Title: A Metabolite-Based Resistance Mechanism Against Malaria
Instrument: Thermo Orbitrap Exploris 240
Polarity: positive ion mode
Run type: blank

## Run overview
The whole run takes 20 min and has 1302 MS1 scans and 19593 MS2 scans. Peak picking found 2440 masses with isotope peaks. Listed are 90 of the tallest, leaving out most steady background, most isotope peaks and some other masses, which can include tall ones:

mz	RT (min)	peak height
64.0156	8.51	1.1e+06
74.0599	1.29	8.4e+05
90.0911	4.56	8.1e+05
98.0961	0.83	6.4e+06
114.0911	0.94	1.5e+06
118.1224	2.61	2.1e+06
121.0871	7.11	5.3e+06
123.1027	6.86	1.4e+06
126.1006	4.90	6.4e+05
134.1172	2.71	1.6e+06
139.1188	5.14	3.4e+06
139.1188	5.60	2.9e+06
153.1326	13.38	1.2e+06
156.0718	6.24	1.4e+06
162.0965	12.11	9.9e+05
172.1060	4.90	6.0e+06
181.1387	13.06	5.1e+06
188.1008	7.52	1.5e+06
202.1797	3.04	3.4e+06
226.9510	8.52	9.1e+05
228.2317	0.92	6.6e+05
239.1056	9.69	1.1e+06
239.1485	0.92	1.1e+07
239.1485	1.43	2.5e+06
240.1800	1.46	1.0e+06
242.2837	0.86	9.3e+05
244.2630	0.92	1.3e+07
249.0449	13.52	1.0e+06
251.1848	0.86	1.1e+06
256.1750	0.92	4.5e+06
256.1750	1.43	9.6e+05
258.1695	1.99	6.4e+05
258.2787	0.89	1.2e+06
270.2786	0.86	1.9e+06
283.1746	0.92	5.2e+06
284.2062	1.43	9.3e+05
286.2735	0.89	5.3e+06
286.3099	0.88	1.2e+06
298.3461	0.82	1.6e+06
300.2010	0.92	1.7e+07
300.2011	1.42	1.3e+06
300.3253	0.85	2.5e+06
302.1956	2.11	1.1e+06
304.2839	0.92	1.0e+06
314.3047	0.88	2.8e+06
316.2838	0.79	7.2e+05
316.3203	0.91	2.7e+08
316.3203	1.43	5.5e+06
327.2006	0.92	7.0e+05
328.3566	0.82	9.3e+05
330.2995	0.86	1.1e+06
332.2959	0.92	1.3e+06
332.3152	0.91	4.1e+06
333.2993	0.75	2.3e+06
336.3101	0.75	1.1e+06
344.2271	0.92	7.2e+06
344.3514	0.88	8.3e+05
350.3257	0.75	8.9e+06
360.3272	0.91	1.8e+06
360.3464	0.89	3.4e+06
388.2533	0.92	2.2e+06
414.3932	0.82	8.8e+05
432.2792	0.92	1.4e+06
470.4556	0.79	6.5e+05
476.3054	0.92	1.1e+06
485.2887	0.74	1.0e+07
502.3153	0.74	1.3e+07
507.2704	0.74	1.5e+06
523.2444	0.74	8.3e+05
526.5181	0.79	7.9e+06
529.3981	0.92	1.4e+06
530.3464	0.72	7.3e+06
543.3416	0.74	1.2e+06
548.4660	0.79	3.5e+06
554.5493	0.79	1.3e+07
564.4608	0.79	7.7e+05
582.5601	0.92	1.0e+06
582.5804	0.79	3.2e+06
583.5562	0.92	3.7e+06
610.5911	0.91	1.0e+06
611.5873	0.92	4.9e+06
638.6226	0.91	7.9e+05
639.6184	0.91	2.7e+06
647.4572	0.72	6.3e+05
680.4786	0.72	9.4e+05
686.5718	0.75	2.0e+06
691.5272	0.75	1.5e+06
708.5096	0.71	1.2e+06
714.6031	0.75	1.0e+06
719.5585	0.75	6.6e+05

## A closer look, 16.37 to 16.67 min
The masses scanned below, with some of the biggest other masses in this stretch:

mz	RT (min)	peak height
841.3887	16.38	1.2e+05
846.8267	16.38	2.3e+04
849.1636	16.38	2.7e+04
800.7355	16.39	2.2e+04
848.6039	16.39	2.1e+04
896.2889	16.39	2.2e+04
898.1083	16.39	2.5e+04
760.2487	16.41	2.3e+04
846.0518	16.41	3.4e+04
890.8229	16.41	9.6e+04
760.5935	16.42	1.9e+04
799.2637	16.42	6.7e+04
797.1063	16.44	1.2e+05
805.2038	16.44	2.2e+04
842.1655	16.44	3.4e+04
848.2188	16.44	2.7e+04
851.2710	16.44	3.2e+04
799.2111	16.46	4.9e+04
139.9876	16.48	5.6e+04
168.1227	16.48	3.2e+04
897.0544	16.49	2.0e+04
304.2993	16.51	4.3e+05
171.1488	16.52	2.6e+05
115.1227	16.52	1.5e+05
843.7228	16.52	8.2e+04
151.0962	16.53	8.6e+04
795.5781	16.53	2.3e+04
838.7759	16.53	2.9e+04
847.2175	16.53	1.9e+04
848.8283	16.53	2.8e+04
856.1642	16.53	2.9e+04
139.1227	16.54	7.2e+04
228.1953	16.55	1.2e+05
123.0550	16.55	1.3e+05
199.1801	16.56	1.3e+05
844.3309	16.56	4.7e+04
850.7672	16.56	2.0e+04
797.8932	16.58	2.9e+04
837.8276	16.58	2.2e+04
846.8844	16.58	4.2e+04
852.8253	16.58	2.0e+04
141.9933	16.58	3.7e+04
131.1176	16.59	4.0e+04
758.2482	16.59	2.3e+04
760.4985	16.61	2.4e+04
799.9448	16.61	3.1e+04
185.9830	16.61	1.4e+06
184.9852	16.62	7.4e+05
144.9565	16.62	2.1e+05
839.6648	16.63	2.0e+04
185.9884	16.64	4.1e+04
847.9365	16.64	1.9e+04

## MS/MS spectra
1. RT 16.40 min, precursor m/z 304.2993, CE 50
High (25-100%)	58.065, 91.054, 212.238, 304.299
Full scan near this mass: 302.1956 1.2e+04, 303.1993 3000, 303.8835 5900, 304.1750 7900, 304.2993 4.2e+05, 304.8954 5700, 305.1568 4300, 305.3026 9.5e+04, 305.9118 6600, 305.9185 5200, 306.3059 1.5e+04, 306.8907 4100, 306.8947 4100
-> [M]+ of C21H38N: Benzododecinium, CCCCCCCCCCCC[N+](C)(C)Cc1ccccc1, or an isomer much like it. Likely class: Benzene and substituted derivatives.
Fragment ions:
58.065 C3H8N+
91.054 C7H7+
212.238 C14H30N+
304.299 C21H38N+ (precursor)

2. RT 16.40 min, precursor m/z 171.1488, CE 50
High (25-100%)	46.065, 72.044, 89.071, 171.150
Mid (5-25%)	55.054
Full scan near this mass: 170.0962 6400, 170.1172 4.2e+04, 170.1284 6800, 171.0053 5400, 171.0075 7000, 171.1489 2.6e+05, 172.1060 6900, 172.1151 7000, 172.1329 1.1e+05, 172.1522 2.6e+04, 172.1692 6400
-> Best structure, with high confidence: 3-Cyclohexyl-1,1-dimethylurea, CN(C)C(=O)NC1CCCCC1 (C9H18N2O, [M+H]+). Likely class: Organic carbonic acids and derivatives.
Ranked candidates for C9H18N2O [M+H]+:
3-Cyclohexyl-1,1-dimethylurea, CN(C)C(=O)NC1CCCCC1 92%
none of these 8%
Fragment ions:
46.065 C2H8N+
55.054 C4H7+
72.044 C3H6NO+
89.071 C3H9N2O+
171.150 C9H19N2O+ (precursor)

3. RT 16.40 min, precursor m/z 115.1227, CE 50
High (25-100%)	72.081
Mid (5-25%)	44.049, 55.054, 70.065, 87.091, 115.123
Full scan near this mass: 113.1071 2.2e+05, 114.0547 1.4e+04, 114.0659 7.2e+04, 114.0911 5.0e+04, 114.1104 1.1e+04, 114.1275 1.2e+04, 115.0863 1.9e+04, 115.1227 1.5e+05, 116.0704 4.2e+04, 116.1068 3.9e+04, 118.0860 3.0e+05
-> Ion C6H15N2+, likely [M+H]+ of C6H14N2; structure open.
Ranked candidates for C6H14N2 [M+H]+:
2,4,5-trimethylimidazolidine, CC1NC(C)C(C)N1 5%
2-methyl-1,3-diazepane, CC1NCCCCN1 4%
N'-ethenylbutane-1,4-diamine, C=CNCCCCN 4%
2-(aziridin-1-yl)-2-methylpropan-1-amine, CC(C)(CN)N1CC1 3%
none of these 84%
Fragment ions:
44.049 C2H6N+
55.054 C4H7+
70.065 C4H8N+
72.081 C4H10N+
87.091 C4H11N2+
115.123 C6H15N2+ (precursor)

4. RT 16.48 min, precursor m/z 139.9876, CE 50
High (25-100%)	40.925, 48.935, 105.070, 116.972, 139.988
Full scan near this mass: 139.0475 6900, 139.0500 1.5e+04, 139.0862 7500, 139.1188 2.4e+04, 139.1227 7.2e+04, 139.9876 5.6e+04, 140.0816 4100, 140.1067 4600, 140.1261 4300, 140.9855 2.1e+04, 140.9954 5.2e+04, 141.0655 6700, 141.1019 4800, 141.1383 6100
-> Likely inorganic or metal-containing ion.

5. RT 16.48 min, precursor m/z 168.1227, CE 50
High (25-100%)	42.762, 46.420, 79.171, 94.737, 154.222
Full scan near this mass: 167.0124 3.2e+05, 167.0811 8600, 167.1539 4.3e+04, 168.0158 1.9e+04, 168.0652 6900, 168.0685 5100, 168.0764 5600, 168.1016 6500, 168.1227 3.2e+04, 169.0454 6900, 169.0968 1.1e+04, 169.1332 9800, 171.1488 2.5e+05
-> The ion is C6H18NO4+. Another ion of the same compound would help confirm this. Some main peaks are unassigned, so the spectrum may be mixed. The spectrum may be mixed.

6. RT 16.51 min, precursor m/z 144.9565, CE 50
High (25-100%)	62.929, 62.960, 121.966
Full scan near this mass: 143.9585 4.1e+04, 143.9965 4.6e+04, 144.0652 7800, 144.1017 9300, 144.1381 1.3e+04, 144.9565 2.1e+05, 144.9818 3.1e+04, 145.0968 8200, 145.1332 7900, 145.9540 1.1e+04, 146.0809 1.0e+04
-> Likely inorganic or metal-containing ion.

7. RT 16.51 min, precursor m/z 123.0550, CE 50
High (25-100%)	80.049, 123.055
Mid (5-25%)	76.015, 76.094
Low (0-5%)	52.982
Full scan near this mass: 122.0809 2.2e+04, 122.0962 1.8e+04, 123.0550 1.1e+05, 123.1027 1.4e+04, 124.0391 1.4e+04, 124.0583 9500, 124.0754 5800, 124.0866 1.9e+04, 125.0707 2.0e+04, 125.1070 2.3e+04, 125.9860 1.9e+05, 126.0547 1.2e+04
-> Ion C6H7N2O+, likely [M+H]+ of C6H6N2O; structure open.
Ranked candidates for C6H6N2O [M+H]+:
Nicotinamide, NC(=O)c1cccnc1 32%
Isonicotinamide, NC(=O)c1ccncc1 11%
4H-pyrrolo[1,2-e][1,2,5]oxadiazine, C1=NOc2cccn2C1 6%
none of these 51%
Fragment ions:
80.049 C5H6N+
123.055 C6H7N2O+ (precursor)

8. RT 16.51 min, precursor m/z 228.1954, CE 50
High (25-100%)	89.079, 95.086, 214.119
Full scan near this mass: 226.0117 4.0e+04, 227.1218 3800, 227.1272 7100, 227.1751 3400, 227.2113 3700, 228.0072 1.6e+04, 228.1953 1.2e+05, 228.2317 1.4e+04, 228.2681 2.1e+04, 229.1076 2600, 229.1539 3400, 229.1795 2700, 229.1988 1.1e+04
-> The ion is C13H26NO2+.

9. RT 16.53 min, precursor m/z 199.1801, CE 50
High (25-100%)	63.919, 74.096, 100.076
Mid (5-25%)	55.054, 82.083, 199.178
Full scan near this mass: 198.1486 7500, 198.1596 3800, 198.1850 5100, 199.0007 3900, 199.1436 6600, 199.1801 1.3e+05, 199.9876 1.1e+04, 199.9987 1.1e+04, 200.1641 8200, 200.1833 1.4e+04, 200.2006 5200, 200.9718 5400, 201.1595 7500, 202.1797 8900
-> Ion C11H23N2O+, likely [M+H]+ of C11H22N2O; structure open. Likely class: Organic carbonic acids and derivatives.
Ranked candidates for C11H22N2O [M+H]+:
3-cyclohexyl-1,1-diethylurea, CCN(CC)C(=O)NC1CCCCC1 34%
none of these 66%
Fragment ions:
55.054 C4H7+
74.096 C4H12N+
100.076 C5H10NO+
199.178 C11H23N2O+ (precursor)

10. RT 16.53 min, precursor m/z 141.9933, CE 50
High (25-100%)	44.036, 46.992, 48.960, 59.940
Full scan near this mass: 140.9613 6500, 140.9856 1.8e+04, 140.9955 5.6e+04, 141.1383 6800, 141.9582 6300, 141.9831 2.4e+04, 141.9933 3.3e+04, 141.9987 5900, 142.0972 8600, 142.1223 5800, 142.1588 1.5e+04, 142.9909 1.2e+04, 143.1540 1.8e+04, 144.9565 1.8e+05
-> Likely inorganic or metal-containing ion. This scan alone may not settle the call. The spectrum may be mixed.

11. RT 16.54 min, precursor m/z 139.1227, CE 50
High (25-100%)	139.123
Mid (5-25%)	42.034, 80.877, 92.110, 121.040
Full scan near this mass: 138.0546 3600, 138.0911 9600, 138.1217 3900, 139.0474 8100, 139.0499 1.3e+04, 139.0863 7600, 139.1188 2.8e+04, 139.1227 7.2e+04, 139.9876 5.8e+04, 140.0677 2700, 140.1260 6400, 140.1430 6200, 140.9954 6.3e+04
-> The ion is C8H15N2+. This scan alone may not settle the call.

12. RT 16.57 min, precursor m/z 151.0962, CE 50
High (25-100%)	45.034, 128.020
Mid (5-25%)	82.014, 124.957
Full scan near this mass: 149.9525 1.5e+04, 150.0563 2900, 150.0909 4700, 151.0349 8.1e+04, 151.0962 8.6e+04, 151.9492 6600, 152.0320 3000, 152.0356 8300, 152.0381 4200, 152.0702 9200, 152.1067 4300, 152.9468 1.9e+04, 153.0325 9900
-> Ion C6H15O4+, likely [M+H]+ of C6H14O4; structure open. The spectrum may be mixed.
Ranked candidates for C6H14O4 [M+H]+:
Triethylene glycol, OCCOCCOCCO 26%
1-[1-(1-hydroxyethoxy)ethoxy]ethanol, CC(O)OC(C)OC(C)O 3%
none of these 71%
Fragment ions:
45.034 C2H5O+

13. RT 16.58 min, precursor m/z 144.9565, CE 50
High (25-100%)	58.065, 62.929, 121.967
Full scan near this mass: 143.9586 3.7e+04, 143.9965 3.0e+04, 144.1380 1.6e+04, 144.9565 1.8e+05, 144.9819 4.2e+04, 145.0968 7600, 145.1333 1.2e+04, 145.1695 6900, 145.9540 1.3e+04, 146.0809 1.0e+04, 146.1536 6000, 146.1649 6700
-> Likely inorganic or metal-containing ion.

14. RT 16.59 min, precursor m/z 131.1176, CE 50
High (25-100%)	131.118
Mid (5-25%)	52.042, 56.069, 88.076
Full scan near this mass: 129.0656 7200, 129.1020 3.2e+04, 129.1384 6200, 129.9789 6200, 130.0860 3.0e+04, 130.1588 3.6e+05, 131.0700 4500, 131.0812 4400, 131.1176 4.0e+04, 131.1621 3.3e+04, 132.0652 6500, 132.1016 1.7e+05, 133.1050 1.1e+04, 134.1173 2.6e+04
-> Ion C6H15N2O+, likely [M+H]+ of C6H14N2O; structure open. The spectrum may be mixed.

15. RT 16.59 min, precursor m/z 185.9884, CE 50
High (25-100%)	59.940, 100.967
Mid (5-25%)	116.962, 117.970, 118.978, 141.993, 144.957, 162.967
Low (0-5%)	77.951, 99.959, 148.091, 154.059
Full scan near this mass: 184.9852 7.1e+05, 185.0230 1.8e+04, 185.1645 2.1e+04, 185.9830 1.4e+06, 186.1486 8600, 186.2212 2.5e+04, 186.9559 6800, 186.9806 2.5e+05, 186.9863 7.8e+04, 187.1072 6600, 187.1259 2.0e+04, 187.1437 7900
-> Likely inorganic or metal-containing ion. The spectrum may be mixed.

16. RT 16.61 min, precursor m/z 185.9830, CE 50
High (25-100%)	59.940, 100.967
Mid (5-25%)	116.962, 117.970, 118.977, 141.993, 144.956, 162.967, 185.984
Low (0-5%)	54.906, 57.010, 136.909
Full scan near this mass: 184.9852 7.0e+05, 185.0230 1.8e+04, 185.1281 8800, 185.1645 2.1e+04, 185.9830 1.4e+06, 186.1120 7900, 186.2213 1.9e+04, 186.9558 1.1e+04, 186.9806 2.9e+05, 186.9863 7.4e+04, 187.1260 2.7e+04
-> Likely inorganic or metal-containing ion.

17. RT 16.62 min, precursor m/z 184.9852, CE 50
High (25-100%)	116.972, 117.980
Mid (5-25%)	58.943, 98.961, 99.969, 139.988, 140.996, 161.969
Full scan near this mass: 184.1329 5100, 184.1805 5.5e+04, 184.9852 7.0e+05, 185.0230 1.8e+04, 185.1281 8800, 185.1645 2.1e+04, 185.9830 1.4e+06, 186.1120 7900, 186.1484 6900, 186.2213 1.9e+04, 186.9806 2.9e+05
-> Likely inorganic or metal-containing ion.

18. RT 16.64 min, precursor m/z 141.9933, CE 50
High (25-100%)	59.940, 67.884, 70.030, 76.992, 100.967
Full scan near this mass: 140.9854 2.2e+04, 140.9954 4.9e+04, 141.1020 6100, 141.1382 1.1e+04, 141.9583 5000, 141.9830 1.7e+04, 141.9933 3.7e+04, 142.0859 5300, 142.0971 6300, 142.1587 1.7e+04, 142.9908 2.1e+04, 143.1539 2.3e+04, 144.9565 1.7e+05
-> Likely inorganic or metal-containing ion. The spectrum may be mixed.

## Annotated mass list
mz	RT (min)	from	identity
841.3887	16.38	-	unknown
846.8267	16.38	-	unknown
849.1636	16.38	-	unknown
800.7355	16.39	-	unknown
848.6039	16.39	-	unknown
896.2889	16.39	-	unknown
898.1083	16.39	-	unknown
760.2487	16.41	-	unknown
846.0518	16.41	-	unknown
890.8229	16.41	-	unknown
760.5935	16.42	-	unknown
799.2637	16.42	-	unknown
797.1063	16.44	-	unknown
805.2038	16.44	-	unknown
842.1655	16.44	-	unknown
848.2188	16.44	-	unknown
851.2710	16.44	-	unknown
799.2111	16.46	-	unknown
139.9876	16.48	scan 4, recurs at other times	probably an inorganic or metal-containing ion (perhaps background, or a peak's tail)
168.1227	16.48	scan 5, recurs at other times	probably C6H18NO4+ (the spectrum may be mixed) (perhaps background, or a peak's tail)
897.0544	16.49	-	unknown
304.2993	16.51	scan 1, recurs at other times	Benzododecinium or an isomer, C21H38N [M]+, usually a lab contaminant (perhaps background, or a peak's tail)
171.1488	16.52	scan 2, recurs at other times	3-Cyclohexyl-1,1-dimethylurea, C9H18N2O [M+H]+ (perhaps background, or a peak's tail)
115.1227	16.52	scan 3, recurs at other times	probably C6H14N2 [M+H]+ (perhaps background, or a peak's tail)
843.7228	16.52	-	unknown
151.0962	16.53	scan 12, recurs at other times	probably C6H14O4 [M+H]+ (the spectrum may be mixed) (perhaps background, or a peak's tail)
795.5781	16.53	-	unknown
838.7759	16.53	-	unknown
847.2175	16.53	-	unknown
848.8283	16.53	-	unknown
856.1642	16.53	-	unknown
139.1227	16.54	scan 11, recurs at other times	probably C8H15N2+ (perhaps background, or a peak's tail)
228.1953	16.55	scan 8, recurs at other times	probably C13H26NO2+ (perhaps background, or a peak's tail)
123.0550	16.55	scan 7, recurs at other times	probably C6H6N2O [M+H]+ (perhaps background, or a peak's tail)
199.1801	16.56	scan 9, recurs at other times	probably C11H22N2O [M+H]+ (perhaps background, or a peak's tail)
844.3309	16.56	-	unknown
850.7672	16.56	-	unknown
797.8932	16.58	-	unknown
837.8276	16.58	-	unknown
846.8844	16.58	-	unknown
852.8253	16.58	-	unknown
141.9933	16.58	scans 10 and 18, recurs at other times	probably an inorganic or metal-containing ion (perhaps background, or a peak's tail)
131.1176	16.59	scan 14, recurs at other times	probably C6H14N2O [M+H]+ (the spectrum may be mixed) (perhaps background, or a peak's tail)
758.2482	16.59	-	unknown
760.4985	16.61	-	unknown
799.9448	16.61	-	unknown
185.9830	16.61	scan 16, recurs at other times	probably an inorganic or metal-containing ion (perhaps background, or a peak's tail)
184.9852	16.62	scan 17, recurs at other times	probably an inorganic or metal-containing ion (perhaps background, or a peak's tail)
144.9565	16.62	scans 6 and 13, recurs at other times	probably an inorganic or metal-containing ion (perhaps background, or a peak's tail)
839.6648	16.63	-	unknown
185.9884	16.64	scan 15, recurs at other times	probably an inorganic or metal-containing ion (perhaps background, or a peak's tail)
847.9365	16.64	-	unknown